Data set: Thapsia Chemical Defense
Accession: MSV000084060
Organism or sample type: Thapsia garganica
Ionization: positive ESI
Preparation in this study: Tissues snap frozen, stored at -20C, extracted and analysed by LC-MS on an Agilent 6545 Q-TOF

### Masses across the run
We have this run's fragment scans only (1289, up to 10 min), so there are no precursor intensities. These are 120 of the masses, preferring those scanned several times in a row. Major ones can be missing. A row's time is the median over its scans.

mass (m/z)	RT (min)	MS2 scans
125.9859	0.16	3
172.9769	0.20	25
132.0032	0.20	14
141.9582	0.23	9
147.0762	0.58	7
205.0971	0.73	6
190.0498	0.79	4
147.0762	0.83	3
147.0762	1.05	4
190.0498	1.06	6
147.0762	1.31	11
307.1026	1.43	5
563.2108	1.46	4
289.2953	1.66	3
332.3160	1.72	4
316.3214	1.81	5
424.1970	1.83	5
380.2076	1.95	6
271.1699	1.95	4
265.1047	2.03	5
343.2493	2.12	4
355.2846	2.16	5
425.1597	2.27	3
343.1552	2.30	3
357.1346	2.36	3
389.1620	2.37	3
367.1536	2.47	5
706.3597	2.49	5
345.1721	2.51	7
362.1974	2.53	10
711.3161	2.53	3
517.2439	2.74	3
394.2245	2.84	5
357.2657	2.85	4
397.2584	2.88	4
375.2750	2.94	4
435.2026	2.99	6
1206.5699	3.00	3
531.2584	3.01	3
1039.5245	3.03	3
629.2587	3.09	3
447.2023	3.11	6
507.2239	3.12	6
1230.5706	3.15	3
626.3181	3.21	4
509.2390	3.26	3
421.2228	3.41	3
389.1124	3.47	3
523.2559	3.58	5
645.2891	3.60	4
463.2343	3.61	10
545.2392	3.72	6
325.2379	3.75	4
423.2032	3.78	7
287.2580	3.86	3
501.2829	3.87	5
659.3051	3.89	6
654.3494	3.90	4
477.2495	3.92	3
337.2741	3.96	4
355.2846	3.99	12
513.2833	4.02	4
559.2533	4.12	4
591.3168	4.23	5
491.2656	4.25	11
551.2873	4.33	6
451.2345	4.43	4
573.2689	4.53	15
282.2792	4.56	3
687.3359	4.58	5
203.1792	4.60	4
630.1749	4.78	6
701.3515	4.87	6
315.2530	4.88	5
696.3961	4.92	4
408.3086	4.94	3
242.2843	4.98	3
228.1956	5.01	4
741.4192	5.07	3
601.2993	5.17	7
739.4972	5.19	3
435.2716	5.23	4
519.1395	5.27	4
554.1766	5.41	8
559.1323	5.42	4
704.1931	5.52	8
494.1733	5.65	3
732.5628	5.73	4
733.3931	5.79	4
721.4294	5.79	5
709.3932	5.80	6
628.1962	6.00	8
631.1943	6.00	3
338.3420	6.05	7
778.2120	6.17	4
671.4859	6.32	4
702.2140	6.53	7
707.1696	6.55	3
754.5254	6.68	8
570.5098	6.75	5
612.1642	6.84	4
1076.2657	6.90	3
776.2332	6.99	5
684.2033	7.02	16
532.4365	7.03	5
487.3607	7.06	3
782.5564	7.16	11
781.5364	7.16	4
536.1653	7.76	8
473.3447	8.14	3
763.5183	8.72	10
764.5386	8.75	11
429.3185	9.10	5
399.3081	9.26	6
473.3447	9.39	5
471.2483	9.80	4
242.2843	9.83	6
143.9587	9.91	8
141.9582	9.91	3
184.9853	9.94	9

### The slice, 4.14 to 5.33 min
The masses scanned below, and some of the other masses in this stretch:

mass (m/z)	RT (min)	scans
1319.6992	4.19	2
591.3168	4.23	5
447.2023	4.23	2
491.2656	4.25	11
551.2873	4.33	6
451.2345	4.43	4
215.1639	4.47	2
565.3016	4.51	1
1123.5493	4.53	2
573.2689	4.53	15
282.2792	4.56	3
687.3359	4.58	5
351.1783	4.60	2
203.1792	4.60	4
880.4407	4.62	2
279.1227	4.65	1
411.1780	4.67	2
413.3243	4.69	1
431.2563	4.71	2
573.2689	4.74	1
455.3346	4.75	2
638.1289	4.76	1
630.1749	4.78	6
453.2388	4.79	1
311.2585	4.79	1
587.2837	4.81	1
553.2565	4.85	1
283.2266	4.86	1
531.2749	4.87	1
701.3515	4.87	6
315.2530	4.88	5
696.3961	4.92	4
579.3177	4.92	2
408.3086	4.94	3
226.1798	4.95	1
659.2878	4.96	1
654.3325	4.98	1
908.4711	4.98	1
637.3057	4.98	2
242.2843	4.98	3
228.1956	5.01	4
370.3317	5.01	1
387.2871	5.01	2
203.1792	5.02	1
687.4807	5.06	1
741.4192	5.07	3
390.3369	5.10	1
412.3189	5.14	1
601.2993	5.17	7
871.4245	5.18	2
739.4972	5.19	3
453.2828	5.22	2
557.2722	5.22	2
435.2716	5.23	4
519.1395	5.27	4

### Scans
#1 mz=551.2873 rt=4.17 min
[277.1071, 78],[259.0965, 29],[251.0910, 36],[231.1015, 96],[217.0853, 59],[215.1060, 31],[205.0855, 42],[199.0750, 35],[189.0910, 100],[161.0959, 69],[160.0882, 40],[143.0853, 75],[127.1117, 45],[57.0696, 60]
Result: Ion C29H43O10+, likely [M+H]+ of C29H42O10; structure open. (p = 0.81).
Peak assignments: 277.1071 C15H17O5+; 259.0965 C15H15O4+; 251.0910 C13H15O5+; 231.1015 C14H15O3+; 217.0853 C13H13O3+; 215.1060 C14H15O2+; 205.0855 C12H13O3+; 199.0750 C13H11O2+; 189.0910 C12H13O2+; 161.0959 C11H13O+; 160.0882 C11H12O+•; 143.0853 C11H11+; 127.1117 C8H15O+; 57.0696 C4H9+
Ranked candidates for C29H44O11 [M+H-H2O]+: CCCCCCCC(=O)OC1C(O)C(C)=C2C1C(C)(OC(C)=O)CC(OC(=O)CCC)C1(O)C2OC(=O)C1(C)O: 0.11; other: 0.89

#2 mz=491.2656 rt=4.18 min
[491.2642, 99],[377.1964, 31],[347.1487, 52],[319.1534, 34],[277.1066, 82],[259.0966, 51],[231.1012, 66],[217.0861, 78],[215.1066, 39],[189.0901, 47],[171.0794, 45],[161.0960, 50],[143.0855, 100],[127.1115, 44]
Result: Ion C27H39O8+, likely [M+H]+ of C27H38O8; structure open. This scan alone may not settle the call. (p = 0.76).
Peak assignments: 491.2642 precursor; 377.1964 C21H29O6+; 347.1487 C19H23O6+; 319.1534 C18H23O5+; 277.1066 C15H17O5+; 259.0966 C15H15O4+; 231.1012 C14H15O3+; 217.0861 C13H13O3+; 215.1066 C14H15O2+; 189.0901 C12H13O2+; 171.0794 C12H11O+; 161.0960 C11H13O+; 143.0855 C11H11+; 127.1115 C8H15O+

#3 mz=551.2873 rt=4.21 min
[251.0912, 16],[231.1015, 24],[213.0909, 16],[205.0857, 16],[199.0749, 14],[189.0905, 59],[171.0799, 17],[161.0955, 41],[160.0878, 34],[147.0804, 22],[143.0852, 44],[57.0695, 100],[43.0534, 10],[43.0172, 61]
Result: Ion formula probably C29H43O10+. (p = 0.81).
Peak assignments: 251.0912 C13H15O5+; 231.1015 C14H15O3+; 213.0909 C14H13O2+; 205.0857 C12H13O3+; 199.0749 C13H11O2+; 189.0905 C12H13O2+; 171.0799 C12H11O+; 161.0955 C11H13O+; 160.0878 C11H12O+•; 147.0804 C10H11O+; 143.0852 C11H11+; 57.0695 C4H9+; 43.0534 C3H7+; 43.0172 C2H3O+

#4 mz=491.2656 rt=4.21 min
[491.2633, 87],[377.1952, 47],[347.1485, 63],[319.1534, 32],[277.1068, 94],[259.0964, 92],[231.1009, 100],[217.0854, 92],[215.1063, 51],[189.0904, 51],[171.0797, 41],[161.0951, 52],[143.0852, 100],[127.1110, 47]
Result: Ion C27H39O8+, likely [M+H]+ of C27H38O8; structure open. This scan alone may not settle the call. (p = 0.76).
Peak assignments: 491.2633 precursor; 377.1952 C21H29O6+; 347.1485 C19H23O6+; 319.1534 C18H23O5+; 277.1068 C15H17O5+; 259.0964 C15H15O4+; 231.1009 C14H15O3+; 217.0854 C13H13O3+; 215.1063 C14H15O2+; 189.0904 C12H13O2+; 171.0797 C12H11O+; 161.0951 C11H13O+; 143.0852 C11H11+; 127.1110 C8H15O+

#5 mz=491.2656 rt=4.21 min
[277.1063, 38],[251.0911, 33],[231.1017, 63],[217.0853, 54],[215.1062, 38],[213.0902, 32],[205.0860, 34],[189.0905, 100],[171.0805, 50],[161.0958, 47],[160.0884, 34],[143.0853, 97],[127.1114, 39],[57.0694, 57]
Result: Ion C27H39O8+, likely [M+H]+ of C27H38O8; structure open. This scan alone may not settle the call. (p = 0.76).
Peak assignments: 277.1063 C15H17O5+; 251.0911 C13H15O5+; 231.1017 C14H15O3+; 217.0853 C13H13O3+; 215.1062 C14H15O2+; 213.0902 C14H13O2+; 205.0860 C12H13O3+; 189.0905 C12H13O2+; 171.0805 C12H11O+; 161.0958 C11H13O+; 160.0884 C11H12O+•; 143.0853 C11H11+; 127.1114 C8H15O+; 57.0694 C4H9+

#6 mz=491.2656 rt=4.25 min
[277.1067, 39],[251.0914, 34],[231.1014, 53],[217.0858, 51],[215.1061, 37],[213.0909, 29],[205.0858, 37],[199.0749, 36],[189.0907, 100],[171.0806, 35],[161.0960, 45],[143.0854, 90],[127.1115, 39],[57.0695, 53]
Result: Ion C27H39O8+, likely [M+H]+ of C27H38O8; structure open. This scan alone may not settle the call. (p = 0.76).
Peak assignments: 277.1067 C15H17O5+; 251.0914 C13H15O5+; 231.1014 C14H15O3+; 217.0858 C13H13O3+; 215.1061 C14H15O2+; 213.0909 C14H13O2+; 205.0858 C12H13O3+; 199.0749 C13H11O2+; 189.0907 C12H13O2+; 171.0806 C12H11O+; 161.0960 C11H13O+; 143.0854 C11H11+; 127.1115 C8H15O+; 57.0695 C4H9+

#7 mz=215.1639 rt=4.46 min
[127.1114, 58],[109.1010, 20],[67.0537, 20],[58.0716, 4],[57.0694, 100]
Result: Composition C12H23O3+; not identified further. (p = 0.99).
Peak assignments: 127.1114 C8H15O+ (C4H8O2 lost); 109.1010 C8H13+; 67.0537 C5H7+; 57.0694 C4H9+

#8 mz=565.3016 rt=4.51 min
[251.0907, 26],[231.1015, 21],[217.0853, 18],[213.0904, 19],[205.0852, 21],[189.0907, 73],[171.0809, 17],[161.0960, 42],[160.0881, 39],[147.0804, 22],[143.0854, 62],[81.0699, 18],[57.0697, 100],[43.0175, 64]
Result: Composition C30H45O10+; not identified further. (p = 0.99).
Peak assignments: 251.0907 C13H15O5+; 231.1015 C14H15O3+; 217.0853 C13H13O3+; 213.0904 C14H13O2+; 205.0852 C12H13O3+; 189.0907 C12H13O2+; 161.0960 C11H13O+; 160.0881 C11H12O+•; 147.0804 C10H11O+; 143.0854 C11H11+; 81.0699 C6H9+; 57.0697 C4H9+; 43.0175 C2H3O+

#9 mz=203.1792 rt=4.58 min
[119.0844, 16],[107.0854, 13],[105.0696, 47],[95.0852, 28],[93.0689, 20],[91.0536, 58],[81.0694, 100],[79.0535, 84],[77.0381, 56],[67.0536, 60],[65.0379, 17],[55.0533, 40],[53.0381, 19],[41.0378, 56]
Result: Composition C15H23+; not identified further. (p = 0.92).
Peak assignments: 119.0844 C9H11+ (C6H12 lost); 107.0854 C8H11+ (C7H12 lost); 105.0696 C8H9+ (C7H14 lost); 95.0852 C7H11+; 93.0689 C7H9+; 91.0536 C7H7+; 81.0694 C6H9+; 79.0535 C6H7+; 77.0381 C6H5+; 67.0536 C5H7+; 65.0379 C5H5+; 55.0533 C4H7+; 53.0381 C4H5+; 41.0378 C3H5+

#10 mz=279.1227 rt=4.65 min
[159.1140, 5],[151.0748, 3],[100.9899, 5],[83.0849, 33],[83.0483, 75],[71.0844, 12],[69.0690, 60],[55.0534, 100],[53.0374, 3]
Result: Ion C15H19O5+, likely [M+H]+ of C15H18O5; structure open. (p = 0.95).
Peak assignments: 83.0849 C6H11+; 83.0483 C5H7O+; 71.0844 C5H11+; 69.0690 C5H9+; 55.0534 C4H7+

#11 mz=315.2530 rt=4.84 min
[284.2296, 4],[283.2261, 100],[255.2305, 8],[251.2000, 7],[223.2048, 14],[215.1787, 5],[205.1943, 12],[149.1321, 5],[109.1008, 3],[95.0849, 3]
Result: Ion C18H35O4+, likely [M+H]+ of C18H34O4; structure open. (p = 1.00). Likely class: Fatty Acyls.
Peak assignments: 283.2261 C17H31O3+ (CH4O lost); 255.2305 C16H31O2+ (C2H4O2 lost); 251.2000 C16H27O2+; 223.2048 C15H27O+ (C3H8O3 lost); 215.1787 C16H23+; 205.1943 C15H25+; 149.1321 C11H17+
Ranked candidates for C18H34O4 [M+H]+: Dimethyl hexadecanedioate, COC(=O)CCCCCCCCCCCCCCC(=O)OC: 0.48; other: 0.52

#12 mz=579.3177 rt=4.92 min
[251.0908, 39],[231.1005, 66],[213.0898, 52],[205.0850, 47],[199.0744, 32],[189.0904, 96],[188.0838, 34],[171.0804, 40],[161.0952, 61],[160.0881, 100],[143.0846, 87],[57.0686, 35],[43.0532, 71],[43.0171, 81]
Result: Ion C31H47O10+, likely [M+H]+ of C31H46O10; structure open. (p = 0.76).
Peak assignments: 251.0908 C13H15O5+; 231.1005 C14H15O3+; 213.0898 C14H13O2+; 205.0850 C12H13O3+; 199.0744 C13H11O2+; 189.0904 C12H13O2+; 171.0804 C12H11O+; 161.0952 C11H13O+; 160.0881 C11H12O+•; 143.0846 C11H11+; 43.0532 C3H7+; 43.0171 C2H3O+

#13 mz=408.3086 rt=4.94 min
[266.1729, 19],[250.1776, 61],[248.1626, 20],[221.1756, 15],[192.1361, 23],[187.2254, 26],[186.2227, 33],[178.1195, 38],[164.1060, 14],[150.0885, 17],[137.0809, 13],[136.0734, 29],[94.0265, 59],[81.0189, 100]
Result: Ion formula probably C22H43NNaO4+. (p = 0.51).
Peak assignments: 266.1729 C13H25NNaO3+; 250.1776 C13H25NNaO2+; 221.1756 C14H23NO+•; 192.1361 C10H19NNaO+; 178.1195 C9H17NNaO+; 164.1060 C10H14NO+; 150.0885 C7H13NNaO+; 137.0809 C5H13O4+; 136.0734 C6H11NNaO+; 94.0265 C3H5NNaO+

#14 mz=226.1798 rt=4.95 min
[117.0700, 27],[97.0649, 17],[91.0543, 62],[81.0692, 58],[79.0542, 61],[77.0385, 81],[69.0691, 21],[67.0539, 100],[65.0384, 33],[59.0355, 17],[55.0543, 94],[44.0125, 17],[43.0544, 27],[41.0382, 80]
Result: Composition C13H24NO2+; not identified further. (p = 0.99).
Peak assignments: 117.0700 C9H9+; 97.0649 C6H9O+; 91.0543 C7H7+; 81.0692 C6H9+; 79.0542 C6H7+; 77.0385 C6H5+; 69.0691 C5H9+; 67.0539 C5H7+; 65.0384 C5H5+; 55.0543 C4H7+; 44.0125 CH2NO+; 43.0544 C3H7+; 41.0382 C3H5+

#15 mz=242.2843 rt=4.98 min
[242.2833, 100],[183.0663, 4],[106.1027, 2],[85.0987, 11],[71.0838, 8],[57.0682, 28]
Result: Composition C16H36N+; not identified further. This scan alone may not settle the call.

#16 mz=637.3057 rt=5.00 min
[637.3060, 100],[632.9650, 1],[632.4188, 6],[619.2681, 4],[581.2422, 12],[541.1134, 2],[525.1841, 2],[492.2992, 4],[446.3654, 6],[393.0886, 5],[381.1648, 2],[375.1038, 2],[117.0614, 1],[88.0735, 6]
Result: Ion formula probably C33H51O8P2+. This scan alone may not settle the call.

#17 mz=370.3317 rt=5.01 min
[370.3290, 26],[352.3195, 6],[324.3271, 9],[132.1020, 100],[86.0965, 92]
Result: Ion C22H44NO3+, likely [M+H]+ of C22H43NO3; structure open. (p = 0.98). Likely class: Carboxylic acids and derivatives.
Peak assignments: 370.3290 precursor; 352.3195 C22H42NO2+ (H2O lost); 132.1020 C6H14NO2+; 86.0965 C5H12N+

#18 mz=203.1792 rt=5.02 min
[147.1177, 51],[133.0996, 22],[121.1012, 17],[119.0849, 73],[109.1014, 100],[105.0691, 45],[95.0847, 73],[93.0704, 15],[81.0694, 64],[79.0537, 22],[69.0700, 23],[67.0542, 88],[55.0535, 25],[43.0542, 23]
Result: Composition C15H23+; not identified further. (p = 1.00).
Peak assignments: 121.1012 C9H13+ (C6H10 lost); 119.0849 C9H11+ (C6H12 lost); 109.1014 C8H13+ (C7H10 lost); 105.0691 C8H9+ (C7H14 lost); 95.0847 C7H11+; 93.0704 C7H9+; 81.0694 C6H9+; 79.0537 C6H7+; 69.0700 C5H9+; 67.0542 C5H7+; 55.0535 C4H7+; 43.0542 C3H7+

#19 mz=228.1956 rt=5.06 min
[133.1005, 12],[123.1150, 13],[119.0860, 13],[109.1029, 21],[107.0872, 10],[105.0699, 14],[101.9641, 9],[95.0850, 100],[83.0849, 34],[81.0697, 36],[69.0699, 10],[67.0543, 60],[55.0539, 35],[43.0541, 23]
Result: Composition C13H26NO2+; not identified further. (p = 0.98).
Peak assignments: 133.1005 C10H13+; 119.0860 C9H11+; 105.0699 C8H9+; 95.0850 C7H11+; 83.0849 C6H11+; 81.0697 C6H9+; 69.0699 C5H9+; 67.0543 C5H7+; 55.0539 C4H7+; 43.0541 C3H7+

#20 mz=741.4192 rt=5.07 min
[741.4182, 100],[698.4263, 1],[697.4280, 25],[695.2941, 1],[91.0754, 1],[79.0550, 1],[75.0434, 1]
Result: Ion formula probably C40H62NaO11+. This scan alone may not settle the call. (p = 0.75).
Peak assignments: 741.4182 precursor; 697.4280 C39H62NaO9+ (CO2 lost); 91.0754 C4H11O2+; 75.0434 C3H7O2+

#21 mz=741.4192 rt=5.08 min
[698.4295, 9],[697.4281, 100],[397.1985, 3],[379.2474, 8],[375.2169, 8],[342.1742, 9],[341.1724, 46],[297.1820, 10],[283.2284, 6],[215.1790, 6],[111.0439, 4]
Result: Ion formula probably C40H62NaO11+. This scan alone may not settle the call. (p = 0.70).
Peak assignments: 697.4281 C39H62NaO9+ (CO2 lost); 379.2474 C22H35O5+; 375.2169 C22H31O5+; 297.1820 C18H26NaO2+; 215.1790 C16H23+; 111.0439 C6H7O2+

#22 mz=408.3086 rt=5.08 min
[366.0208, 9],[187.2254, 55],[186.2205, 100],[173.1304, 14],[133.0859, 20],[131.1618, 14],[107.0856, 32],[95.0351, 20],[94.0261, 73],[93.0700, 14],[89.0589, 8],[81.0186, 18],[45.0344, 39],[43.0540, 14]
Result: Small ions: 133.0859 C6H13O3+, 107.0856 C8H11+, 93.0700 C7H9+, 89.0589 C4H9O2+, 43.0540 C3H7+. Commonly read as 133.0859 (polyethylene glycol unit), though other structures fit.

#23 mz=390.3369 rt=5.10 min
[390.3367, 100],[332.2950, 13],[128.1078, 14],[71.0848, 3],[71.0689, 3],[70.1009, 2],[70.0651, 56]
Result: Composition C25H44NO2+; not identified further. (p = 0.97).
Peak assignments: 390.3367 precursor; 332.2950 C22H38NO+ (C3H6O lost); 71.0848 C5H11+; 70.0651 C4H8N+

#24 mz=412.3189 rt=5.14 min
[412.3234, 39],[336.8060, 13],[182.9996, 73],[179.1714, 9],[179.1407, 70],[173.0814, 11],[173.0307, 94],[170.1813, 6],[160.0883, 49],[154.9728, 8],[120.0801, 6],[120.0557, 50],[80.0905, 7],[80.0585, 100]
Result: Composition C25H43NNaO2+; not identified further. Another ion of the same compound would help confirm this. (p = 0.95).
Peak assignments: 179.1407 C10H20NaO+; 160.0883 C11H12O+•; 120.0801 C8H10N+; 120.0557 C8H8O+•

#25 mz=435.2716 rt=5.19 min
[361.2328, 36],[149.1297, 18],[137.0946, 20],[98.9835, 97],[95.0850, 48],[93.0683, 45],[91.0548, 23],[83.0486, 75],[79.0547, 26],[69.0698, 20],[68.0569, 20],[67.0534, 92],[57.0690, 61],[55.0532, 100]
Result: Ion C23H40NaO6+, likely [M+Na]+ of C23H40O6; structure open. This scan alone may not settle the call. (p = 0.87).
Peak assignments: 361.2328 C20H34NaO4+ (C3H6O2 lost); 137.0946 C9H13O+; 95.0850 C7H11+; 91.0548 C7H7+; 83.0486 C5H7O+; 79.0547 C6H7+; 69.0698 C5H9+; 67.0534 C5H7+; 57.0690 C4H9+; 55.0532 C4H7+

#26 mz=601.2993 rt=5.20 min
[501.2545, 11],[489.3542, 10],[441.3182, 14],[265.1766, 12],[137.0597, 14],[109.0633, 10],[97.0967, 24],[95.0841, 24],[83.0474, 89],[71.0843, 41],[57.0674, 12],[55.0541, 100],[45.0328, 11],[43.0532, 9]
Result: Ion C31H46NaO10+, likely [M+Na]+ of C31H46O10; structure open. This scan alone may not settle the call. (p = 0.86).
Peak assignments: 265.1766 C14H26NaO3+; 137.0597 C8H9O2+; 71.0843 C5H11+; 55.0541 C4H7+; 45.0328 C2H5O+; 43.0532 C3H7+
Ranked candidates for C31H46O10 [M+Na]+: CC=C(C)C(=O)OC(c1cc(OC)c2c(c1)OCO2)C(C)OC(=O)C(C)(O)C(C)OC(=O)CCCCCCCCC (in silico): 0.18; other: 0.82

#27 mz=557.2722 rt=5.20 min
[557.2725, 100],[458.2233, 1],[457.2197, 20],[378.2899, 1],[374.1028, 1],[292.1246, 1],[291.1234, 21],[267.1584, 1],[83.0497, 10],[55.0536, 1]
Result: Ion formula probably C29H42NaO9+. This scan alone may not settle the call. (p = 0.72).
Peak assignments: 557.2725 precursor; 83.0497 C5H7O+

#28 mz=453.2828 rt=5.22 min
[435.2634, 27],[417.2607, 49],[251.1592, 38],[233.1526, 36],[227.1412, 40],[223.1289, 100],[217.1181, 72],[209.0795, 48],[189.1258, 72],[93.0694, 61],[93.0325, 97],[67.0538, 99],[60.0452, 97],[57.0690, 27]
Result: Ion formula probably C23H42NaO7+. Another ion of the same compound would help confirm this. (p = 0.79).
Peak assignments: 233.1526 C15H21O2+; 227.1412 C16H19O+; 223.1289 C11H20NaO3+; 217.1181 C12H18NaO2+; 209.0795 C11H13O4+; 189.1258 C13H17O+; 93.0694 C7H9+; 93.0325 C6H5O+; 67.0538 C5H7+; 57.0690 C4H9+

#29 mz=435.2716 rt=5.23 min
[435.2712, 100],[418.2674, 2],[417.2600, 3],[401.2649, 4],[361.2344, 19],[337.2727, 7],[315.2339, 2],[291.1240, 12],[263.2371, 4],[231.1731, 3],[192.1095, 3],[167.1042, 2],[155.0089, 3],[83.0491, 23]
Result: Ion C23H40NaO6+, likely [M+Na]+ of C23H40O6; structure open. This scan alone may not settle the call. (p = 0.87).
Peak assignments: 435.2712 precursor; 417.2600 C23H38NaO5+ (H2O lost); 337.2727 C21H37O3+ (C2H3NaO3 lost); 263.2371 C18H31O+; 231.1731 C16H23O+; 167.1042 C8H16NaO2+; 83.0491 C5H7O+

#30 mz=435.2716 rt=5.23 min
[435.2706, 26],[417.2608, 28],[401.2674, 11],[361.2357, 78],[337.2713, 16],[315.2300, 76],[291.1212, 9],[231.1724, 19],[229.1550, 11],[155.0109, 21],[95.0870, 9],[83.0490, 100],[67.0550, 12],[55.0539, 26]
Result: Ion C23H40NaO6+, likely [M+Na]+ of C23H40O6; structure open. (p = 0.92).
Peak assignments: 435.2706 precursor; 417.2608 C23H38NaO5+ (H2O lost); 361.2357 C22H33O4+; 315.2300 C21H31O2+; 231.1724 C16H23O+; 229.1550 C14H22NaO+; 83.0490 C5H7O+; 55.0539 C4H7+

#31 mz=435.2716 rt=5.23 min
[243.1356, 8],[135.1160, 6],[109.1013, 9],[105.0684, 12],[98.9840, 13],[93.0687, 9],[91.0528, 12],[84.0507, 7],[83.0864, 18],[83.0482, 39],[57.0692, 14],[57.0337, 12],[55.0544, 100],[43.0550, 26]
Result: Ion C23H40NaO6+, likely [M+Na]+ of C23H40O6; structure open. This scan alone may not settle the call. (p = 0.87).
Peak assignments: 243.1356 C14H20NaO2+; 135.1160 C10H15+; 109.1013 C8H13+; 93.0687 C7H9+; 83.0482 C5H7O+; 57.0692 C4H9+; 57.0337 C3H5O+; 55.0544 C4H7+; 43.0550 C3H7+

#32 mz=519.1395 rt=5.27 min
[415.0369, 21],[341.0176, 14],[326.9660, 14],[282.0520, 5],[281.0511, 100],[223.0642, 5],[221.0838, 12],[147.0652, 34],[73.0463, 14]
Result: Reads as siloxane background ion. (p = 0.95)

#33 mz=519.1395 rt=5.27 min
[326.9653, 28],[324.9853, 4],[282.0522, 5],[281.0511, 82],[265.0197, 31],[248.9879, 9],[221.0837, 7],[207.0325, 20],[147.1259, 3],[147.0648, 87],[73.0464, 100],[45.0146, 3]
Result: Reads as siloxane background ion. (p = 0.95)

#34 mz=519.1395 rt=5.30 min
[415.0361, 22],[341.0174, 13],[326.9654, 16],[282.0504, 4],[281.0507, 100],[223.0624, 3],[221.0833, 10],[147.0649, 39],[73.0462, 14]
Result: Reads as siloxane background ion. (p = 0.95)

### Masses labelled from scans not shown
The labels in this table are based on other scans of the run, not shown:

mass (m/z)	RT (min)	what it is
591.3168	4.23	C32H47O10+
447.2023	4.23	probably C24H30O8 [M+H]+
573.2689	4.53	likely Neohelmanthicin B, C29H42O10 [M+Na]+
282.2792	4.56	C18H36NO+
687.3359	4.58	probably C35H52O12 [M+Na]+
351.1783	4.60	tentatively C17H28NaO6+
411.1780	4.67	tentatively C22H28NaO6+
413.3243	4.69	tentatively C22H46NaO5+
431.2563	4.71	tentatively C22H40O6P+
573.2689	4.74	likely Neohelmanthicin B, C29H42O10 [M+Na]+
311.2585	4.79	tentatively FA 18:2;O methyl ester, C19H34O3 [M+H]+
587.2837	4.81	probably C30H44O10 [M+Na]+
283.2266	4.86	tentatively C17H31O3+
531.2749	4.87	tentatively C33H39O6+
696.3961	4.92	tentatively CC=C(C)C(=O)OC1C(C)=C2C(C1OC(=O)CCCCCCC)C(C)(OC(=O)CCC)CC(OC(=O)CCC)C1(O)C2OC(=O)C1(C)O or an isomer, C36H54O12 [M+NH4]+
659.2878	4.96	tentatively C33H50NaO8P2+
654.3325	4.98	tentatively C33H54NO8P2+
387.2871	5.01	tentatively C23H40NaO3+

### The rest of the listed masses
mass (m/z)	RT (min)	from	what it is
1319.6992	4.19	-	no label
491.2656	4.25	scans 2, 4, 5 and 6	probably C27H38O8 [M+H]+
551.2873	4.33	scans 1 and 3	probably C29H42O10 [M+H]+
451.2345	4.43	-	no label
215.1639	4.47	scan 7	C12H23O3+
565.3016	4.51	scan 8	C30H45O10+
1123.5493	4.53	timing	probably [2M+Na]+ of the molecule that gives 573.2689 (likely Neohelmanthicin B)
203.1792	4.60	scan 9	C15H23+
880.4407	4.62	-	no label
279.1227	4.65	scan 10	probably C15H18O5 [M+H]+
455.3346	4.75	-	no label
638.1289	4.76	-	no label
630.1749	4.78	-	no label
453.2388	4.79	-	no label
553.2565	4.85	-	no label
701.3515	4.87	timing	probably [M+Na]+ of the molecule that gives 696.3961 (C36H54O12)
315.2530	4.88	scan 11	probably C18H34O4 [M+H]+
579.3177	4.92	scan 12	probably C31H46O10 [M+H]+
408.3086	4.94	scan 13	tentatively C22H43NNaO4+
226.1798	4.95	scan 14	C13H24NO2+
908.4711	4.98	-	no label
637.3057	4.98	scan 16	tentatively C33H51O8P2+
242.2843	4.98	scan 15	probably C16H36N+
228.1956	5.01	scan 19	C13H26NO2+
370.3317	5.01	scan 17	probably C22H43NO3 [M+H]+
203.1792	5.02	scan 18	C15H23+
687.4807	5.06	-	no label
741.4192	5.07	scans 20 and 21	tentatively C40H62NaO11+
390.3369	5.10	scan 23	C25H44NO2+
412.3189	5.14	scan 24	probably C25H43NNaO2+
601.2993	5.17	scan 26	probably C31H46O10 [M+Na]+
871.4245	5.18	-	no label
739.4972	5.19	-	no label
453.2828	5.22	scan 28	tentatively C23H42NaO7+
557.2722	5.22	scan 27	tentatively C29H42NaO9+
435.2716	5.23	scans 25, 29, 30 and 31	probably C23H40O6 [M+Na]+
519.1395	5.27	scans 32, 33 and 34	probably a siloxane background ion

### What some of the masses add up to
- At 4.53 min, 2 masses probably come from one molecule, likely Neohelmanthicin B (C29H42O10): 573.2689 [M+Na]+ and 1123.5493 [2M+Na]+.
- At 4.92 min, 2 masses probably come from one molecule, tentatively CC=C(C)C(=O)OC1C(C)=C2C(C1OC(=O)CCCCCCC)C(C)(OC(=O)CCC)CC(OC(=O)CCC)C1(O)C2OC(=O)C1(C)O or an isomer (C36H54O12): 696.3961 [M+NH4]+ and 701.3515 [M+Na]+.